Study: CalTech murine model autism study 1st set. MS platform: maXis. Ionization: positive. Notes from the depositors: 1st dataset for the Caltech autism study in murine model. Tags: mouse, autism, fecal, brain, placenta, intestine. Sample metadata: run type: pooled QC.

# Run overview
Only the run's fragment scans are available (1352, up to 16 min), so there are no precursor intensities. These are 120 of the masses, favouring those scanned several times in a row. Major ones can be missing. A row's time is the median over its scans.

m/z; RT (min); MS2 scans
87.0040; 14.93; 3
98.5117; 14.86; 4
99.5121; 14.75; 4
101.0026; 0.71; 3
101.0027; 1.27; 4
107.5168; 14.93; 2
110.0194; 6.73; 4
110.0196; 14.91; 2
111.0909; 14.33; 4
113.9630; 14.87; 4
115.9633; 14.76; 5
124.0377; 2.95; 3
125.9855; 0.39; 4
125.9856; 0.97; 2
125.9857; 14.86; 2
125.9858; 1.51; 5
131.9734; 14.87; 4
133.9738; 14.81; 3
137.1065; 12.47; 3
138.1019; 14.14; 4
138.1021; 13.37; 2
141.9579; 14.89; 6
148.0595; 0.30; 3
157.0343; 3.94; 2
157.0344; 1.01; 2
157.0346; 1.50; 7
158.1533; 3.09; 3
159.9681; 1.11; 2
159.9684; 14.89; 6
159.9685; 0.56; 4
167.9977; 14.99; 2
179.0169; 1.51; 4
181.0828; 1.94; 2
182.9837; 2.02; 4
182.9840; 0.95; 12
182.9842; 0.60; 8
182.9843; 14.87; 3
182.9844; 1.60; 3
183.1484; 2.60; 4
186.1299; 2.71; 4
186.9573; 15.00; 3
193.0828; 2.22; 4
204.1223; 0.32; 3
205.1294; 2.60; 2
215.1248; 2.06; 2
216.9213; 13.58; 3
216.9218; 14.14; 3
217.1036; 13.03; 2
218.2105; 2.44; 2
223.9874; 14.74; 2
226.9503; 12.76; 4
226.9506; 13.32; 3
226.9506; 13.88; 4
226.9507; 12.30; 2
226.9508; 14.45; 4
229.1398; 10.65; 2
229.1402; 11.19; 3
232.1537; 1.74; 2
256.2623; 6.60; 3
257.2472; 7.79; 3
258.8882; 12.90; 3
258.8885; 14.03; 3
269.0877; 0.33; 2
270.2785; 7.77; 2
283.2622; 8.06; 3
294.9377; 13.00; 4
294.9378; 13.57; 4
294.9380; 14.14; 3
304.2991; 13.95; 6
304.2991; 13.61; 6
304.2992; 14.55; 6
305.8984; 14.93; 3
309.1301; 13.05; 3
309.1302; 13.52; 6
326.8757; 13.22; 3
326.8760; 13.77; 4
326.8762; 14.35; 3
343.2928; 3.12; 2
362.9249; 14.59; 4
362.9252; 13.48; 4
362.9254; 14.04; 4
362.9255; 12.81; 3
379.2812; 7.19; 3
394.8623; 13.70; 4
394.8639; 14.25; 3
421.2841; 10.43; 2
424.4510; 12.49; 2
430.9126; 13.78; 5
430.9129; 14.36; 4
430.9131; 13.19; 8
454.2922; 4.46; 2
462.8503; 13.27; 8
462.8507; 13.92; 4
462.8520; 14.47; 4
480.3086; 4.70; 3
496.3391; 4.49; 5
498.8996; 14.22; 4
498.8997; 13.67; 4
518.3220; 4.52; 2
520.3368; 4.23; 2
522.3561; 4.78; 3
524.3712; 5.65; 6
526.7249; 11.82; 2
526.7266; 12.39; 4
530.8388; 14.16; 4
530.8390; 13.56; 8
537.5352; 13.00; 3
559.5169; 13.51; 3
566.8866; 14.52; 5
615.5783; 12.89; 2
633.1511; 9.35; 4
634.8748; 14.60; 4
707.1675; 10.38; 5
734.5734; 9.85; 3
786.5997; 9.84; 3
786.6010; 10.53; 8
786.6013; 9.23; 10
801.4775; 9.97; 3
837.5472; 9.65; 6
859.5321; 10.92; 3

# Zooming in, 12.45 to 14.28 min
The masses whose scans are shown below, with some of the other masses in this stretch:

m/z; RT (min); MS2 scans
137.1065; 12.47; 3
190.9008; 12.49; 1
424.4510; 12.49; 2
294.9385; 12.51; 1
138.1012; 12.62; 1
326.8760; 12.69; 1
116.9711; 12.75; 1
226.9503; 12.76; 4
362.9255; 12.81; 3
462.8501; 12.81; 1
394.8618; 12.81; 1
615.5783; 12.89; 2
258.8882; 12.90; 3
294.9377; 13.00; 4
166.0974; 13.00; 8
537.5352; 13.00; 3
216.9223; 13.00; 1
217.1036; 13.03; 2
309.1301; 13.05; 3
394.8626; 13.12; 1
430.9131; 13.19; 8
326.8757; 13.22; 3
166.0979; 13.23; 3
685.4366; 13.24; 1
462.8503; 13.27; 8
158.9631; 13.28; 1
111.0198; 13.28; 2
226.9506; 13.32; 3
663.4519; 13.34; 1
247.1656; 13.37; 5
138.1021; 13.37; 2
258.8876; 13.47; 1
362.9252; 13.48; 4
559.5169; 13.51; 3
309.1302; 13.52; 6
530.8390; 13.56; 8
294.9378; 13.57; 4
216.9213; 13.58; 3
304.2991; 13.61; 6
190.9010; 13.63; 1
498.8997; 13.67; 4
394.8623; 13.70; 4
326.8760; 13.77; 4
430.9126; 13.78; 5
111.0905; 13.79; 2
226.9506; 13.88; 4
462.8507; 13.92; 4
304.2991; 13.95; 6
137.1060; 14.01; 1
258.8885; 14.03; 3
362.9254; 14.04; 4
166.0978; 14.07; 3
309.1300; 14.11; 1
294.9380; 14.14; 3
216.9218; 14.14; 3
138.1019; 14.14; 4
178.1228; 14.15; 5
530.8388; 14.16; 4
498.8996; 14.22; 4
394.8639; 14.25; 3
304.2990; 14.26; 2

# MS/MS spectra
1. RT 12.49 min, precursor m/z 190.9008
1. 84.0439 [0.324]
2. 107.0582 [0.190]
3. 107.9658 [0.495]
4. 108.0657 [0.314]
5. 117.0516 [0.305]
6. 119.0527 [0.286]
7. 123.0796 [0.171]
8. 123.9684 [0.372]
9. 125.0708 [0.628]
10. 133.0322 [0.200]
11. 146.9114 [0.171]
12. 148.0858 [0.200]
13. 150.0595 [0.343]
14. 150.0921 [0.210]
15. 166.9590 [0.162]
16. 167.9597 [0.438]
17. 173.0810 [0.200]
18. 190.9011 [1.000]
Precursor loses CO2 to 146.9114.

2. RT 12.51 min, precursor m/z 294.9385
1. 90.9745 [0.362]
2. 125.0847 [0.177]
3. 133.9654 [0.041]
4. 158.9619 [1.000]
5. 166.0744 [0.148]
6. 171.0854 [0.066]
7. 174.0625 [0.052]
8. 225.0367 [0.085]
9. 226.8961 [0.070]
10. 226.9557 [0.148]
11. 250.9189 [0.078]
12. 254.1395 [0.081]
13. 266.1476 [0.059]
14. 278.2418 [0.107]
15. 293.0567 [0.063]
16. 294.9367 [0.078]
Likely salt cluster ion. (p = 0.96)

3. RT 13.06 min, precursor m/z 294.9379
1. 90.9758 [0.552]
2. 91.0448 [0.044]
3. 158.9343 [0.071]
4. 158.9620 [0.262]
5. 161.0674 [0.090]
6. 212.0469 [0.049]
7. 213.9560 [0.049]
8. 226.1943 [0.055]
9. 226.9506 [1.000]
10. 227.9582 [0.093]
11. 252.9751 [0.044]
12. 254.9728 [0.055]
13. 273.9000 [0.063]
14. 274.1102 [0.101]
Likely salt cluster ion. (p = 0.80)

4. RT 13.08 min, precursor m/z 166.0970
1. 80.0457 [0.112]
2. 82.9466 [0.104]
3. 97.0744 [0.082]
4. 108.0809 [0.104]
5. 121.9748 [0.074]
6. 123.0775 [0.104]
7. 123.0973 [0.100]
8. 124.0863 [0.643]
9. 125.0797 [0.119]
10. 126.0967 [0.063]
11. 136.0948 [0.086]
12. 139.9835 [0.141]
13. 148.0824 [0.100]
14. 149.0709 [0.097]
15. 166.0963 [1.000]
Best ion formula, uncertain: C8H12N3O+. (p = 0.70).
Fragment ions:
  108.0809: C7H10N+ (loss of CH2N2O)
  123.0775: C6H9N3+•
  124.0863: C6H10N3+ (loss of C2H2O)
  149.0709: C8H9N2O+ (loss of NH3)
  166.0963: precursor
Candidates for C8H11N3O [M+H]+, with the chance of each:
  CC(=O)Nc1cc(C)cc(N)n1 (in silico): 8%
  CC(=O)Nc1nc(N)ccc1C (in silico): 3%
  none of these: 89%

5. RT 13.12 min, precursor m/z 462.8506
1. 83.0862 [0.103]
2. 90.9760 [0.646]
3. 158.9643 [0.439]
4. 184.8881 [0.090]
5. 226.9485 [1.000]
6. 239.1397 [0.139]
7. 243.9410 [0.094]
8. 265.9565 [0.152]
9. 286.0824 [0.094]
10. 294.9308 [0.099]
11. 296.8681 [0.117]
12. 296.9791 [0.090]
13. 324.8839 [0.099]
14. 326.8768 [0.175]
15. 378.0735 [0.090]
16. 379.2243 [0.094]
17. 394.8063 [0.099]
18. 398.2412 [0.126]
Likely inorganic or metal-containing ion. A better scan would help confirm this. (p = 0.53)

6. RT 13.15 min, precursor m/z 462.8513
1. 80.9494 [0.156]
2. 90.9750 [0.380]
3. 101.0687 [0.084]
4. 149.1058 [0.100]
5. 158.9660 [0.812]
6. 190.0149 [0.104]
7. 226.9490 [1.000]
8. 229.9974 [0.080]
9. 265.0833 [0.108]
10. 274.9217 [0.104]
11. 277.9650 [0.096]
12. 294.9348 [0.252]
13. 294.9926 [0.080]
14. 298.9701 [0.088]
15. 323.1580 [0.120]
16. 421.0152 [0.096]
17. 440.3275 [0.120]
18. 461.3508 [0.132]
Likely inorganic or metal-containing ion. A better scan would help confirm this. (p = 0.72)

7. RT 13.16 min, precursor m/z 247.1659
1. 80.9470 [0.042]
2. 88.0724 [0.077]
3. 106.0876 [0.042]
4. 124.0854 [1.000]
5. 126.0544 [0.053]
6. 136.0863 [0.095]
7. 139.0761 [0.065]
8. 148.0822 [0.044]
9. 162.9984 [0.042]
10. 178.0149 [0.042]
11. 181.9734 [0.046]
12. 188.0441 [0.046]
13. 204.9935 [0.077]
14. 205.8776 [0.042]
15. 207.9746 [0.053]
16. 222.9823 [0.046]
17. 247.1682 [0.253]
Best ion formula, uncertain: C12H19N6+. A better scan would help confirm this. (p = 0.90).
Fragment ions:
  124.0854: C6H10N3+
  136.0863: C7H10N3+
  247.1682: precursor

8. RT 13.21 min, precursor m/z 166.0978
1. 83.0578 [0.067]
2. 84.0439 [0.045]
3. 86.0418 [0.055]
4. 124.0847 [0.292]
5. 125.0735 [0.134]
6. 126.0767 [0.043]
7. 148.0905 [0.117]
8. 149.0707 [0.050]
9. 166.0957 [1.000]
Best ion formula, uncertain: C8H12N3O+. This spectrum alone may not be enough to confirm it.

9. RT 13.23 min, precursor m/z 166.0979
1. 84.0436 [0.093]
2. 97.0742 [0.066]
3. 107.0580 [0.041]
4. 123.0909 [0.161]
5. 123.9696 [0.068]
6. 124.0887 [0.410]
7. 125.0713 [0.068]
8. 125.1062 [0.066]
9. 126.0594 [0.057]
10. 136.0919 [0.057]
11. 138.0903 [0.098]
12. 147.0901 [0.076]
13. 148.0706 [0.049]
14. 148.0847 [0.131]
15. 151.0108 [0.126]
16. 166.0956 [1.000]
Best ion formula, uncertain: C8H12N3O+. A better scan would help confirm this.

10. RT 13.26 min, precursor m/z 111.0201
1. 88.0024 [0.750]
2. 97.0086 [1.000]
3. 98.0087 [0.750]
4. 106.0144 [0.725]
Best ion formula, uncertain: C2H8O3P+. A better scan would help confirm this.

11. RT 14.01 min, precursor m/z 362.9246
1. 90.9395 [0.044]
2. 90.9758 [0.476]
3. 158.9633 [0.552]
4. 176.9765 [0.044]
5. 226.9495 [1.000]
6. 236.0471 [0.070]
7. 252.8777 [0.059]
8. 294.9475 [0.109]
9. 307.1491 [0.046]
Likely salt cluster ion. (p = 0.80)

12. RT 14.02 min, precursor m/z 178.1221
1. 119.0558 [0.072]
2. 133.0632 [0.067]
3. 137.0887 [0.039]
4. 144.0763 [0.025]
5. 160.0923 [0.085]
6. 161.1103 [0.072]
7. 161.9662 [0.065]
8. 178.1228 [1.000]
Best ion formula, uncertain: C11H16NO+. A better scan would help confirm this.

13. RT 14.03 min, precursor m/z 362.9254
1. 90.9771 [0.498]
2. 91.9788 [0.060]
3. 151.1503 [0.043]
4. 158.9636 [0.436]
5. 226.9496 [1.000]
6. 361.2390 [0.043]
Likely salt cluster ion. (p = 0.80)

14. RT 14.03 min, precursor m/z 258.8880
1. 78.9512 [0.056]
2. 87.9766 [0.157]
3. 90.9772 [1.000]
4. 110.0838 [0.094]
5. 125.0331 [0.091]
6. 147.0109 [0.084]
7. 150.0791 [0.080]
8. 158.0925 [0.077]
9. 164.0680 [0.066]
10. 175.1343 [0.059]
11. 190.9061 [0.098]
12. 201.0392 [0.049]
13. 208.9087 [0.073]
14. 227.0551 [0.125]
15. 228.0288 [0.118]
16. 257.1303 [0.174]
Probably not a sample metabolite as such: salt cluster ion, CH5O4Cl2Na3K+. A better scan would help confirm this. (p = 0.94)

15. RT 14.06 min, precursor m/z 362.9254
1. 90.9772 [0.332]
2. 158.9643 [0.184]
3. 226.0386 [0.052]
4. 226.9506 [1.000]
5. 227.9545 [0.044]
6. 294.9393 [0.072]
Likely salt cluster ion. (p = 0.80)

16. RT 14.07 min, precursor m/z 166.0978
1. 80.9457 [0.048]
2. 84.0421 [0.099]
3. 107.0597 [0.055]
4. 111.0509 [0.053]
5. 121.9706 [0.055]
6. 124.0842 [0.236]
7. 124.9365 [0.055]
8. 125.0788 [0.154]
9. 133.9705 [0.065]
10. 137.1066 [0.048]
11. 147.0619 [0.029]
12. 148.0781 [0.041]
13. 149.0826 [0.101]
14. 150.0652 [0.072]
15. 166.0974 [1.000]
Best ion formula, uncertain: C8H12N3O+. A better scan would help confirm this.

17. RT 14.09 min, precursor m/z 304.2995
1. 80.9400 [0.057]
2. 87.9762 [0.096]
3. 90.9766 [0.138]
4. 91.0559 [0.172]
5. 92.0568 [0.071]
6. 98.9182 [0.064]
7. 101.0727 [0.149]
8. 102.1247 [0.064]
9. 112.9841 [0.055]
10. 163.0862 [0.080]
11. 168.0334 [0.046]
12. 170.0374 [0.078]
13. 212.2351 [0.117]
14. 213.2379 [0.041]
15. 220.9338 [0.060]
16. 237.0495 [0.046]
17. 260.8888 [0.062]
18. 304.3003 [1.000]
Best ion formula, uncertain: C21H38N+.

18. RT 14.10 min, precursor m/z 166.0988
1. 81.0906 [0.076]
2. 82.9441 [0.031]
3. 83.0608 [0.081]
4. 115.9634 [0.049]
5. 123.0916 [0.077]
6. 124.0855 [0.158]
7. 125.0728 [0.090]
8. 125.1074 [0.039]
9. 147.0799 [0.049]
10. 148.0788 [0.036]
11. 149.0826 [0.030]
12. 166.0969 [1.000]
Precursor loses HNCO to 123.0916.

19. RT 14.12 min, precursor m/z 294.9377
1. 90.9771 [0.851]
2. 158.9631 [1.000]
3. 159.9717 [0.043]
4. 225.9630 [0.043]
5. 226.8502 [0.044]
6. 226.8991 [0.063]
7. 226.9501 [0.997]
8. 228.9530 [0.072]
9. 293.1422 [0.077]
Likely salt cluster ion. (p = 0.80)

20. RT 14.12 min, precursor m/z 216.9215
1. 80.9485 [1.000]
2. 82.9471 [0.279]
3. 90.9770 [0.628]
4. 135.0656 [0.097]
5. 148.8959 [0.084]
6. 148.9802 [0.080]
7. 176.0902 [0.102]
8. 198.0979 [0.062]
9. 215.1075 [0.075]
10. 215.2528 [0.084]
Probably not a sample metabolite as such: salt cluster ion, C2O2ClF3Na3+. (p = 0.97)

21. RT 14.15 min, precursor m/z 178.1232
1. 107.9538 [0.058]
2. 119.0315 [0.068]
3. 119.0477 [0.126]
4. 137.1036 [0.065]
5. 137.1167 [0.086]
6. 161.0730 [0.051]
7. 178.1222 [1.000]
Best ion formula, uncertain: C11H16NO+. A better scan would help confirm this.

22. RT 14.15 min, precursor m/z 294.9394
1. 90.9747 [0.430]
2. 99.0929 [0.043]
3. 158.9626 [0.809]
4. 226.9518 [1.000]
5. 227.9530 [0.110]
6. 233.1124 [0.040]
Likely salt cluster ion. (p = 0.97)

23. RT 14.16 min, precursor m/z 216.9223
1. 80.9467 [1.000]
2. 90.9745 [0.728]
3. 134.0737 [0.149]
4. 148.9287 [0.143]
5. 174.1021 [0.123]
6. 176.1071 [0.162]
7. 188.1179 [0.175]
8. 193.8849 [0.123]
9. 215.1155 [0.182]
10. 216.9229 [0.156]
Likely inorganic or metal-containing ion. (p = 0.80)

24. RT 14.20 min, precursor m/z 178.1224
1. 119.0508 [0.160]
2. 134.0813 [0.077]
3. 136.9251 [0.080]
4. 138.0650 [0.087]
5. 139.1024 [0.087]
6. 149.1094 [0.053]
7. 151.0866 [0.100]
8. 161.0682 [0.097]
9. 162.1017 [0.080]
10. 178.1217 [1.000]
Composition C11H16NO+; not identified further. A better scan would help confirm this.

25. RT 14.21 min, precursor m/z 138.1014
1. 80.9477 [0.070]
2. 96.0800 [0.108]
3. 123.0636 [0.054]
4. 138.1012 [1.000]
Best ion formula, uncertain: C7H12N3+. A better scan would help confirm this.

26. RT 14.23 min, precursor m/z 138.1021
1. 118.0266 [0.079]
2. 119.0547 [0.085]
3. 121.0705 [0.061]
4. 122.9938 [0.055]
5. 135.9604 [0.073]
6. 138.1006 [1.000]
Best ion formula, uncertain: C7H12N3+.

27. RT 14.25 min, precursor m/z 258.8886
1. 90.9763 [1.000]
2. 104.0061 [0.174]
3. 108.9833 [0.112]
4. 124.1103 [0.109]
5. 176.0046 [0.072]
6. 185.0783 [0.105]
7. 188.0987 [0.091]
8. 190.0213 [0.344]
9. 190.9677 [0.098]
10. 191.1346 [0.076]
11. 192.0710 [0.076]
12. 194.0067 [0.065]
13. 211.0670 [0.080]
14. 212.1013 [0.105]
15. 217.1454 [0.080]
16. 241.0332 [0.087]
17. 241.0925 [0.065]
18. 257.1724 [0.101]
Probably not a sample metabolite as such: salt cluster ion, CH5O4Cl2Na3K+. A better scan would help confirm this. (p = 0.93)

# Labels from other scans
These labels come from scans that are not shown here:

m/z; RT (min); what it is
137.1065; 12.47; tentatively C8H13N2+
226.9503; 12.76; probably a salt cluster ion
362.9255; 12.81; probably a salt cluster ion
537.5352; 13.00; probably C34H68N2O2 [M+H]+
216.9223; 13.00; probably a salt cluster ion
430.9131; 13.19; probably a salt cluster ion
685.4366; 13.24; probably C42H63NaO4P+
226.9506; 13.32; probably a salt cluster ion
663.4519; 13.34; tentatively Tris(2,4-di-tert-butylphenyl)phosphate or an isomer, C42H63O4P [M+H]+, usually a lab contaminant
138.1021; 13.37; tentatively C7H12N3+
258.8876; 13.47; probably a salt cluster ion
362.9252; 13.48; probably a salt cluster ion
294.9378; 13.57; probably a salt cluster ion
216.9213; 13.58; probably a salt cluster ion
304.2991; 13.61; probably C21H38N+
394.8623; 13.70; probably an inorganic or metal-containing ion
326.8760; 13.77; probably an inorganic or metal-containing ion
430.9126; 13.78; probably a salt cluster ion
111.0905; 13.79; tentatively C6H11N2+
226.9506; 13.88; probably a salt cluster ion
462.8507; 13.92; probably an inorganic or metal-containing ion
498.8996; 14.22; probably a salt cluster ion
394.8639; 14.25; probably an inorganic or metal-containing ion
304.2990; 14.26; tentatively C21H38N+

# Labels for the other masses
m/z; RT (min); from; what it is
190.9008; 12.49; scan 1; unlabelled
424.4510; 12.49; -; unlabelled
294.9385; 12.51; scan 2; probably a salt cluster ion
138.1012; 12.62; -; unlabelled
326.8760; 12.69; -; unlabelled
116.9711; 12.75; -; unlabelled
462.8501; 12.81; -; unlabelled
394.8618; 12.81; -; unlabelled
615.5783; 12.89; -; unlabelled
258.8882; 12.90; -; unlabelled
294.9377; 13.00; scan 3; probably a salt cluster ion
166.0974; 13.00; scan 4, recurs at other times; tentatively C8H12N3O+ (perhaps background, or a peak's tail)
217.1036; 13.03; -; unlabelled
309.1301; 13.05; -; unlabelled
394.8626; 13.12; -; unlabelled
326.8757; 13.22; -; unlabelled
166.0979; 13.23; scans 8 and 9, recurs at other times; tentatively C8H12N3O+ (perhaps background, or a peak's tail)
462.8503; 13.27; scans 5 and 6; probably an inorganic or metal-containing ion
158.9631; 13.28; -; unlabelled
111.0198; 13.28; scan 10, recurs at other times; tentatively C2H8O3P+ (perhaps background, or a peak's tail)
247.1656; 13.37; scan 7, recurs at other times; tentatively C12H19N6+ (perhaps background, or a peak's tail)
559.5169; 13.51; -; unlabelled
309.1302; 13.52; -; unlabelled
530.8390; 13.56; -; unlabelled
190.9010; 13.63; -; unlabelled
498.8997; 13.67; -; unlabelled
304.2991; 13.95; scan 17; tentatively C21H38N+
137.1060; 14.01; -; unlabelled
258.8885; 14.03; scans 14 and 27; probably a salt cluster ion
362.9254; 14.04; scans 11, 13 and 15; probably a salt cluster ion
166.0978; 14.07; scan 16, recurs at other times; tentatively C8H12N3O+ (perhaps background, or a peak's tail)
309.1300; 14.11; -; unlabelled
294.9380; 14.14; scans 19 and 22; probably a salt cluster ion
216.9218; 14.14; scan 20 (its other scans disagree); probably a salt cluster ion
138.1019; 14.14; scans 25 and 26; tentatively C7H12N3+
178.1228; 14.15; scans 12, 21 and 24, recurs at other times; tentatively C11H16NO+ (perhaps background, or a peak's tail)
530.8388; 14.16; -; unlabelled